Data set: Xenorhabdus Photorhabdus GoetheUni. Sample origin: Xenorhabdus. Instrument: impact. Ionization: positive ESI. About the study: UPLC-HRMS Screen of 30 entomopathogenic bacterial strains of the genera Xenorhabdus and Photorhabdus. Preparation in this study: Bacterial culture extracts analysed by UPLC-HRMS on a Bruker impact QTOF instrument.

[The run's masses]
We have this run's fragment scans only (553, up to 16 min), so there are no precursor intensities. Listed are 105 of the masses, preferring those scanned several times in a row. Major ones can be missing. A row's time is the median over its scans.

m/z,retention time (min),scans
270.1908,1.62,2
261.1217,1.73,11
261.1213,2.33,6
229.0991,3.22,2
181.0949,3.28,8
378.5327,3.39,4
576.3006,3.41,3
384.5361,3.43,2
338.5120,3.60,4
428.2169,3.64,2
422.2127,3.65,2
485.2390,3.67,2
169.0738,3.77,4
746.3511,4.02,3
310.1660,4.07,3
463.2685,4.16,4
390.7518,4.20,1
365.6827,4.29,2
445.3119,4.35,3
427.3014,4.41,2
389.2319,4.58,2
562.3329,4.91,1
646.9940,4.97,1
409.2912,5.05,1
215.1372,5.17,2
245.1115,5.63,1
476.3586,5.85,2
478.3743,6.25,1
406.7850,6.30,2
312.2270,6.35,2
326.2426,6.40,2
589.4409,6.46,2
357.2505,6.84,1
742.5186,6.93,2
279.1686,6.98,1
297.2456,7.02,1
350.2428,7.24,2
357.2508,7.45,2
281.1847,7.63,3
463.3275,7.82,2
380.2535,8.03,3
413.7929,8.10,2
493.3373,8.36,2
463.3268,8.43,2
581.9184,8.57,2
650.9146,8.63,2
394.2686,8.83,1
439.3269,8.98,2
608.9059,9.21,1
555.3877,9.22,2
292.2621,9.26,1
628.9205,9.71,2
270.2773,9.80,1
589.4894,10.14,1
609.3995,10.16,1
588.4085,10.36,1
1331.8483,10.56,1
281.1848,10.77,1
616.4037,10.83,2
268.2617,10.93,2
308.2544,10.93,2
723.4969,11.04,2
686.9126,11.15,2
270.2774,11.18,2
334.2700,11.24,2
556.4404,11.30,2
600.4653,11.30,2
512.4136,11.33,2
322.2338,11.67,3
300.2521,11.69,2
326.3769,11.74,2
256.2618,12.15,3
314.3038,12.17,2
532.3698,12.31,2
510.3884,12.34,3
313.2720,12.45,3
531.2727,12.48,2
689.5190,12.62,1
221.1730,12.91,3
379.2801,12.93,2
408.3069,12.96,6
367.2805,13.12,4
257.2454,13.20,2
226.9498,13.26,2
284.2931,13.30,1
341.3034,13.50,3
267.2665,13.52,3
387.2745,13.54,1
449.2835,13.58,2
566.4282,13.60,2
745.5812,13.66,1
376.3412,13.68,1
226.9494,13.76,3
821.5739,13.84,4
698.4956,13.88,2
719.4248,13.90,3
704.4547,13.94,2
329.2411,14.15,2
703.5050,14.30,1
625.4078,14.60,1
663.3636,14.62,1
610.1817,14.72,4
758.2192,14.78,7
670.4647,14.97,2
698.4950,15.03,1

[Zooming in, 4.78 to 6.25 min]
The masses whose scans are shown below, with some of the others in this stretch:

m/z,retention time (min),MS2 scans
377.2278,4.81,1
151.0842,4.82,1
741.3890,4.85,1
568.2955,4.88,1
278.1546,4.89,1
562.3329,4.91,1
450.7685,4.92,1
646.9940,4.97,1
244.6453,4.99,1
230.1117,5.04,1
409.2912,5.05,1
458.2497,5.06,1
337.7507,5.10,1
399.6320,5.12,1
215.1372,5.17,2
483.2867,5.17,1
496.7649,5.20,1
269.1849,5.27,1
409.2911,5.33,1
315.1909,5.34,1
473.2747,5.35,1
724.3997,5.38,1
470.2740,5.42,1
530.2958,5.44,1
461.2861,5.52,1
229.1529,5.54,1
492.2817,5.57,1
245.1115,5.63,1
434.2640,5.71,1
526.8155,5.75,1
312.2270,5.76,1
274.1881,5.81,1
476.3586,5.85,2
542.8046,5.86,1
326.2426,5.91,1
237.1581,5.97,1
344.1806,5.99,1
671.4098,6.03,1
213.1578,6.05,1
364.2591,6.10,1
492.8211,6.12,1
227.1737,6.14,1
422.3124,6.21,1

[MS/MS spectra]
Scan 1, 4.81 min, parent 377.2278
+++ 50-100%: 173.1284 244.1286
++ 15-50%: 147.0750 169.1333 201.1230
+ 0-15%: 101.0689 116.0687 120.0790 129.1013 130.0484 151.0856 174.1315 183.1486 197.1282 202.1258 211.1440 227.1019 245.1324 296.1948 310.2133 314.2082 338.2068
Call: Fragments with one fitting formula: 116.0687 C5H10NO2+, 101.0689 C4H9N2O+. No confident formula. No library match.

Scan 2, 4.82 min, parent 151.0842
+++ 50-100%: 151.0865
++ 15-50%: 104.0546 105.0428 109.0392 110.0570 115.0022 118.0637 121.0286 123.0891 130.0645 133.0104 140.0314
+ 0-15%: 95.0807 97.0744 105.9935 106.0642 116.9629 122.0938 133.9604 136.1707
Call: Mass differences fit CO to 123.0891, C2H6O to 105.0428. No confident formula. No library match.

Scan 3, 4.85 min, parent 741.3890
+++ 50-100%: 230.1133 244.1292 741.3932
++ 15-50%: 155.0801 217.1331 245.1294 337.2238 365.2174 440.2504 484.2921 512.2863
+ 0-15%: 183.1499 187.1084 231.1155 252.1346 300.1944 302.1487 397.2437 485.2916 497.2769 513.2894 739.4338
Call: Tentatively CCC(C)C(NC(=O)C1CCCN1C(=O)CNC(=O)C1CCCN1C(=O)C(N)Cc1ccccc1)C(=O)N1CCCC1C(=O)NC(CC(N)=O)C(=O)O or a related isomer (C36H52N8O9, [M+H]+). Estimated probability 0.51.
Structure candidates for C36H52N8O9 [M+H]+, most likely first: CCC(C)C(NC(=O)C1CCCN1C(=O)CNC(=O)C1CCCN1C(=O)C(N)Cc1ccccc1)C(=O)N1CCCC1C(=O)NC(CC(N)=O)C(=O)O (0.15); none of these (0.85)
Annotated peaks: 155.0801 C7H11N2O2+; 217.1331 C13H17N2O+; 741.3932 C36H53N8O9+ precursor

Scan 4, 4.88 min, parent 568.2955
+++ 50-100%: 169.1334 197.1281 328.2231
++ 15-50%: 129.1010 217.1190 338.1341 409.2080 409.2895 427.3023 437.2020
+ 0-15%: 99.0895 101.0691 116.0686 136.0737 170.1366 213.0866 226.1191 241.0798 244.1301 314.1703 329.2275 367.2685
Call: C26H42N5O9+; most likely C26H41N5O9 as [M+H]+. No structure assigned. Estimated probability 0.76.
Annotated peaks: 99.0895 C5H11N2+; 101.0691 C4H9N2O+; 116.0686 C5H10NO2+; 129.1010 C6H13N2O+; 136.0737 C8H10NO+; 169.1334 C9H17N2O+; 197.1281 C10H17N2O2+; 217.1190 C14H17O2+; 241.0798 C10H13N2O5+; 244.1301 C15H18NO2+; 338.1341 C15H20N3O6+; 427.3023 C25H39N4O2+

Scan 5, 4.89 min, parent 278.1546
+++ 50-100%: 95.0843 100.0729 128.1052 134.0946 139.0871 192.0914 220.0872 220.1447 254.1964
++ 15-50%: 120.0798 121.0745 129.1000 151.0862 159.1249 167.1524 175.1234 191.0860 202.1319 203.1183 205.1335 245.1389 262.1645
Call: No confident formula. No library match.

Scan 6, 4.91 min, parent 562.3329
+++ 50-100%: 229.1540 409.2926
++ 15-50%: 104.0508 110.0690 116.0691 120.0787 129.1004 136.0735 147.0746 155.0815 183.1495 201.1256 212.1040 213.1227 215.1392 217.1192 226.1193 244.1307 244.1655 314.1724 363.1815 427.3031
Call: Fragments with one fitting formula: 116.0691 C5H10NO2+. No confident formula. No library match.

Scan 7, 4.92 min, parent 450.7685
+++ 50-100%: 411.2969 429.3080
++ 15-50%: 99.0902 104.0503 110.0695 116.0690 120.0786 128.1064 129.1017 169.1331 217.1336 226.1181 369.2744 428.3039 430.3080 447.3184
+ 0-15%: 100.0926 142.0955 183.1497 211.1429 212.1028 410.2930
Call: Fragments with one fitting formula: 116.0690 C5H10NO2+, 99.0902 C5H11N2+. No confident formula. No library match.

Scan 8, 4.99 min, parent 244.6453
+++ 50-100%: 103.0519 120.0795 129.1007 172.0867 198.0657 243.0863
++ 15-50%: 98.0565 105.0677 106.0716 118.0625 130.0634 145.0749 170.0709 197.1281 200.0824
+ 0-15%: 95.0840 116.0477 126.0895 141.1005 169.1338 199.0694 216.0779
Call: No confident formula. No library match.

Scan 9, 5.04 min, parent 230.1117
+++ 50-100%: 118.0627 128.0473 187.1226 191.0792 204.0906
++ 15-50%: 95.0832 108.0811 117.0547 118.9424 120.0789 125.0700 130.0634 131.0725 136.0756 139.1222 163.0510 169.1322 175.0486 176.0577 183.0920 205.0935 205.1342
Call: No confident formula. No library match.

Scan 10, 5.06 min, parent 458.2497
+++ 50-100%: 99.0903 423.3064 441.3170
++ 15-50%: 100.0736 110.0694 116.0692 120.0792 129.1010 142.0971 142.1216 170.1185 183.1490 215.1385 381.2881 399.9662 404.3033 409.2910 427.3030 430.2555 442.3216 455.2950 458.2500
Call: Tentative composition C22H32N7O4+. This scan alone may not settle the call. Estimated probability 0.70.
Annotated peaks: 99.0903 C5H11N2+; 110.0694 C5H8N3+; 116.0692 C5H10NO2+; 120.0792 C8H10N+; 129.1010 C6H13N2O+; 142.0971 C6H12N3O+; 142.1216 C8H16NO+; 183.1490 C10H19N2O+; 430.2555 C21H32N7O3+ (CO lost); 458.2500 C22H32N7O4+ precursor

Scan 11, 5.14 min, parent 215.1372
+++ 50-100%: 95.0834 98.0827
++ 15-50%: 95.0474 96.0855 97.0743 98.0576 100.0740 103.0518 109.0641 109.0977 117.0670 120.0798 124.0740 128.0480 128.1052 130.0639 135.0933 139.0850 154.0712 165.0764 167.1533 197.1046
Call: Mass differences fit C3H9NO2 to 124.0740. Fragments with one fitting formula: 167.1533 C10H19N2+. Tentative formulas, best first: C10H19N2O3+ 0.30. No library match.

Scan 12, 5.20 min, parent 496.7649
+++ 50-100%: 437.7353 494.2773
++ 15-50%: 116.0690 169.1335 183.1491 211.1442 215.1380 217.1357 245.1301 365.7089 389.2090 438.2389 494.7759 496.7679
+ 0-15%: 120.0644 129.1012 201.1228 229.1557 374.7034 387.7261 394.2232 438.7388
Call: Fragments with one fitting formula: 169.1335 C9H17N2O+, 116.0690 C5H10NO2+. No confident formula. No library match.

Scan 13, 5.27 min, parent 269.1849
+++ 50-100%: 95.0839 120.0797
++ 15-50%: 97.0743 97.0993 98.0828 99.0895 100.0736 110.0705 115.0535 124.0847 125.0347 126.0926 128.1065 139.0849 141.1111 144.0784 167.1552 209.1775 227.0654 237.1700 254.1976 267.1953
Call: Fragments with one fitting formula: 99.0895 C5H11N2+, 97.0993 C7H13+. No confident formula. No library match.

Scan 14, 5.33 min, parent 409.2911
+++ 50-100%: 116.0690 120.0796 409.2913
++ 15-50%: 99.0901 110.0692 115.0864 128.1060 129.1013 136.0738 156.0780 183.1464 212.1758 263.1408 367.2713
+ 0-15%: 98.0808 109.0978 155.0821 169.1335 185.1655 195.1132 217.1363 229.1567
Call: Tentative composition C20H37N6O3+. Another ion of the same compound would help confirm this. Estimated probability 0.76.
Annotated peaks: 99.0901 C5H11N2+; 110.0692 C5H8N3+; 115.0864 C5H11N2O+; 116.0690 C5H10NO2+; 120.0796 C8H10N+; 128.1060 C7H14NO+; 129.1013 C6H13N2O+; 136.0738 C8H10NO+; 156.0780 C11H10N+; 169.1335 C9H17N2O+; 183.1464 C10H19N2O+; 195.1132 C15H15+; 217.1363 C7H17N6O2+; 229.1567 C16H21O+; 409.2913 C20H37N6O3+ precursor

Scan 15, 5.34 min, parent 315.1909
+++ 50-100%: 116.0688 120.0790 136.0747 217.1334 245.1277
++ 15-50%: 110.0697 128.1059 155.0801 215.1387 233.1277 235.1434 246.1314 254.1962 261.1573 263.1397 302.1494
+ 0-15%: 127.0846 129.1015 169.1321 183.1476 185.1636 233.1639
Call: Mass differences fit 3 H2O to 261.1573, C5H8O4 to 183.1476, C6H10O4 to 169.1321. Fragments with one fitting formula: 116.0688 C5H10NO2+. Tentative formulas, best first: C15H27N2O5+ 0.33. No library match.

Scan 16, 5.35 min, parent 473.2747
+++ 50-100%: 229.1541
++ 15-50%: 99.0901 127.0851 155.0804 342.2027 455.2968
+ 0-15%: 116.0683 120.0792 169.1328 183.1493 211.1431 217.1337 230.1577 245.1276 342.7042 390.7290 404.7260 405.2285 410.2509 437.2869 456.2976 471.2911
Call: C25H37N4O5+; most likely C25H36N4O5 as [M+H]+. No structure assigned. Estimated probability 0.92. Likely class: Polypeptides. This scan alone may not settle the call.
Structure candidates for C25H36N4O5 [M+H]+, most likely first: CCC(C)C(NC(=O)C1CCCN1C(=O)C(Cc1ccccc1)NC(=O)C1CCCN1)C(=O)O (in silico) (0.17); CC(C)CC(NC(=O)C1CCCN1C(=O)C(Cc1ccccc1)NC(=O)C1CCCN1)C(=O)O (in silico) (0.03); none of these (0.80)
Annotated peaks: 99.0901 C5H11N2+; 120.0792 C8H10N+; 127.0851 C6H11N2O+; 155.0804 C7H11N2O2+; 169.1328 C9H17N2O+; 183.1493 C10H19N2O+; 211.1431 C11H19N2O2+; 217.1337 C13H17N2O+; 405.2285 C24H29N4O2+

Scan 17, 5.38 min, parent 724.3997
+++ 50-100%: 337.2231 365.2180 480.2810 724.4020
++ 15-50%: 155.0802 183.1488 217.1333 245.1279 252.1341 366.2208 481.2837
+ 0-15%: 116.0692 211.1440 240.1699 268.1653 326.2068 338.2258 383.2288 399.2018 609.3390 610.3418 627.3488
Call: C37H54N7O8+; most likely C37H53N7O8 as [M+H]+. No structure assigned. Estimated probability 0.99.
Structure candidates for C37H53N7O8 [M+H]+, most likely first: CCC(C)C(NC(=O)C1CCCN1C(=O)CNC(=O)C1CCCN1C(=O)C(Cc1ccccc1)NC(=O)C1CCCN1)C(=O)N1CCCC1C(=O)O (in silico) (0.15); CC(C)CC(NC(=O)C1CCCN1C(=O)CNC(=O)C1CCCN1C(=O)C(Cc1ccccc1)NC(=O)C1CCCN1)C(=O)N1CCCC1C(=O)O (in silico) (0.03); none of these (0.82)
Annotated peaks: 116.0692 C5H10NO2+; 155.0802 C7H11N2O2+; 183.1488 C10H19N2O+; 217.1333 C13H17N2O+; 627.3488 C32H47N6O7+ (C5H7NO lost); 724.4020 C37H54N7O8+ precursor

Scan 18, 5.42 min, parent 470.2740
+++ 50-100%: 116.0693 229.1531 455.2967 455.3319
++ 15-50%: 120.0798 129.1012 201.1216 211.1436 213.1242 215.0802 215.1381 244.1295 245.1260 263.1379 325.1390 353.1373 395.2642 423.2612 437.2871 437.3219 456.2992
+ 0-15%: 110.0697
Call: Fragments with one fitting formula: 116.0693 C5H10NO2+. No confident formula. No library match.

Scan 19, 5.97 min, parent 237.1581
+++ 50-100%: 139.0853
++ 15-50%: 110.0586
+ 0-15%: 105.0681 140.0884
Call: C13H21N2O2+; most likely C13H20N2O2 as [M+H]+. No structure assigned. Estimated probability 0.96.
Structure candidates for C13H20N2O2 [M+H]+, most likely first: Pyrrolizixenamide A, CCCCCC(=O)NC1=CC(=O)C2CCCN12 (0.14); CCC(CC)C(=O)N1CCc2c(C)noc2C1 (0.05); Cc1noc2c1CCN(C(=O)CC(C)(C)C)C2 (0.04); none of these (0.77)
Annotated peaks: 105.0681 C8H9+; 110.0586 C6H8NO+; 139.0853 C7H11N2O+ (C6H10O lost)

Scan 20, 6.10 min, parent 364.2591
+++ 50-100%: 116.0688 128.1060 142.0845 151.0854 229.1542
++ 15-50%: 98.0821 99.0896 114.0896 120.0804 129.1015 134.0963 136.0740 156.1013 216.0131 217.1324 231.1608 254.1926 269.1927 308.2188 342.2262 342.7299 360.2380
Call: Fragments with one fitting formula: 116.0688 C5H10NO2+, 99.0896 C5H11N2+. Tentative formulas, best first: C20H34N3O3+ 0.17. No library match.

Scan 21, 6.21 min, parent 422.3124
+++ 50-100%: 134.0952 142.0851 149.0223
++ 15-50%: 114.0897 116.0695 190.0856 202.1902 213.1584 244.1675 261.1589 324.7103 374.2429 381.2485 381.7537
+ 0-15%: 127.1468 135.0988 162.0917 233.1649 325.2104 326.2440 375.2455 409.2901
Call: Fragments with one fitting formula: 127.1468 C9H19+, 116.0695 C5H10NO2+. No confident formula. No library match.

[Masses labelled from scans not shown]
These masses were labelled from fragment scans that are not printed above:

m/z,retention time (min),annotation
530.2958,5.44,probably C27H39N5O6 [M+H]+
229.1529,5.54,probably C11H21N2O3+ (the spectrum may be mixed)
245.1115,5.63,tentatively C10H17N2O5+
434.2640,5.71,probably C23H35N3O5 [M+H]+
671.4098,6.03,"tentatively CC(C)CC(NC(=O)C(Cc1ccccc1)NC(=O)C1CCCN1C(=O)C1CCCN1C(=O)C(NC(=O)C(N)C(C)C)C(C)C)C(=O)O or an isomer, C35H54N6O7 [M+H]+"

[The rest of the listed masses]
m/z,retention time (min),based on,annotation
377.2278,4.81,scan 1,unknown
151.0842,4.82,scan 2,unknown
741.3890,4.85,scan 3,"tentatively CCC(C)C(NC(=O)C1CCCN1C(=O)CNC(=O)C1CCCN1C(=O)C(N)Cc1ccccc1)C(=O)N1CCCC1C(=O)NC(CC(N)=O)C(=O)O or an isomer, C36H52N8O9 [M+H]+"
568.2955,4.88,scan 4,probably C26H41N5O9 [M+H]+
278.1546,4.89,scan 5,unknown
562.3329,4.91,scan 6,unknown
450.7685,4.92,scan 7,unknown
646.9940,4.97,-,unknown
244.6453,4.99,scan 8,unknown
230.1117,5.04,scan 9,unknown
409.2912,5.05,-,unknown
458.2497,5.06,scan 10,tentatively C22H32N7O4+
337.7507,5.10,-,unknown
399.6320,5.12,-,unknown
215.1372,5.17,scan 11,unknown
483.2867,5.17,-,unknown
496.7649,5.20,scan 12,unknown
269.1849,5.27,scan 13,unknown
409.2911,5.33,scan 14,tentatively C20H37N6O3+
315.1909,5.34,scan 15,unknown
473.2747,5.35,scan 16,probably C25H36N4O5 [M+H]+
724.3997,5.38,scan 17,probably C37H53N7O8 [M+H]+
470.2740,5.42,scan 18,unknown
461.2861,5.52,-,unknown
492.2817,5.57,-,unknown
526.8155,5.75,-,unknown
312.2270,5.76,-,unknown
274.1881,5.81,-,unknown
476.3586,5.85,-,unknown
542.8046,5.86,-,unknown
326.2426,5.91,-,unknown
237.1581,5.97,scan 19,probably C13H20N2O2 [M+H]+
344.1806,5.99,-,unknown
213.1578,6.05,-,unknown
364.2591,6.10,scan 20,unknown
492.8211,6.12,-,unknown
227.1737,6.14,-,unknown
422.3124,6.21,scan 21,unknown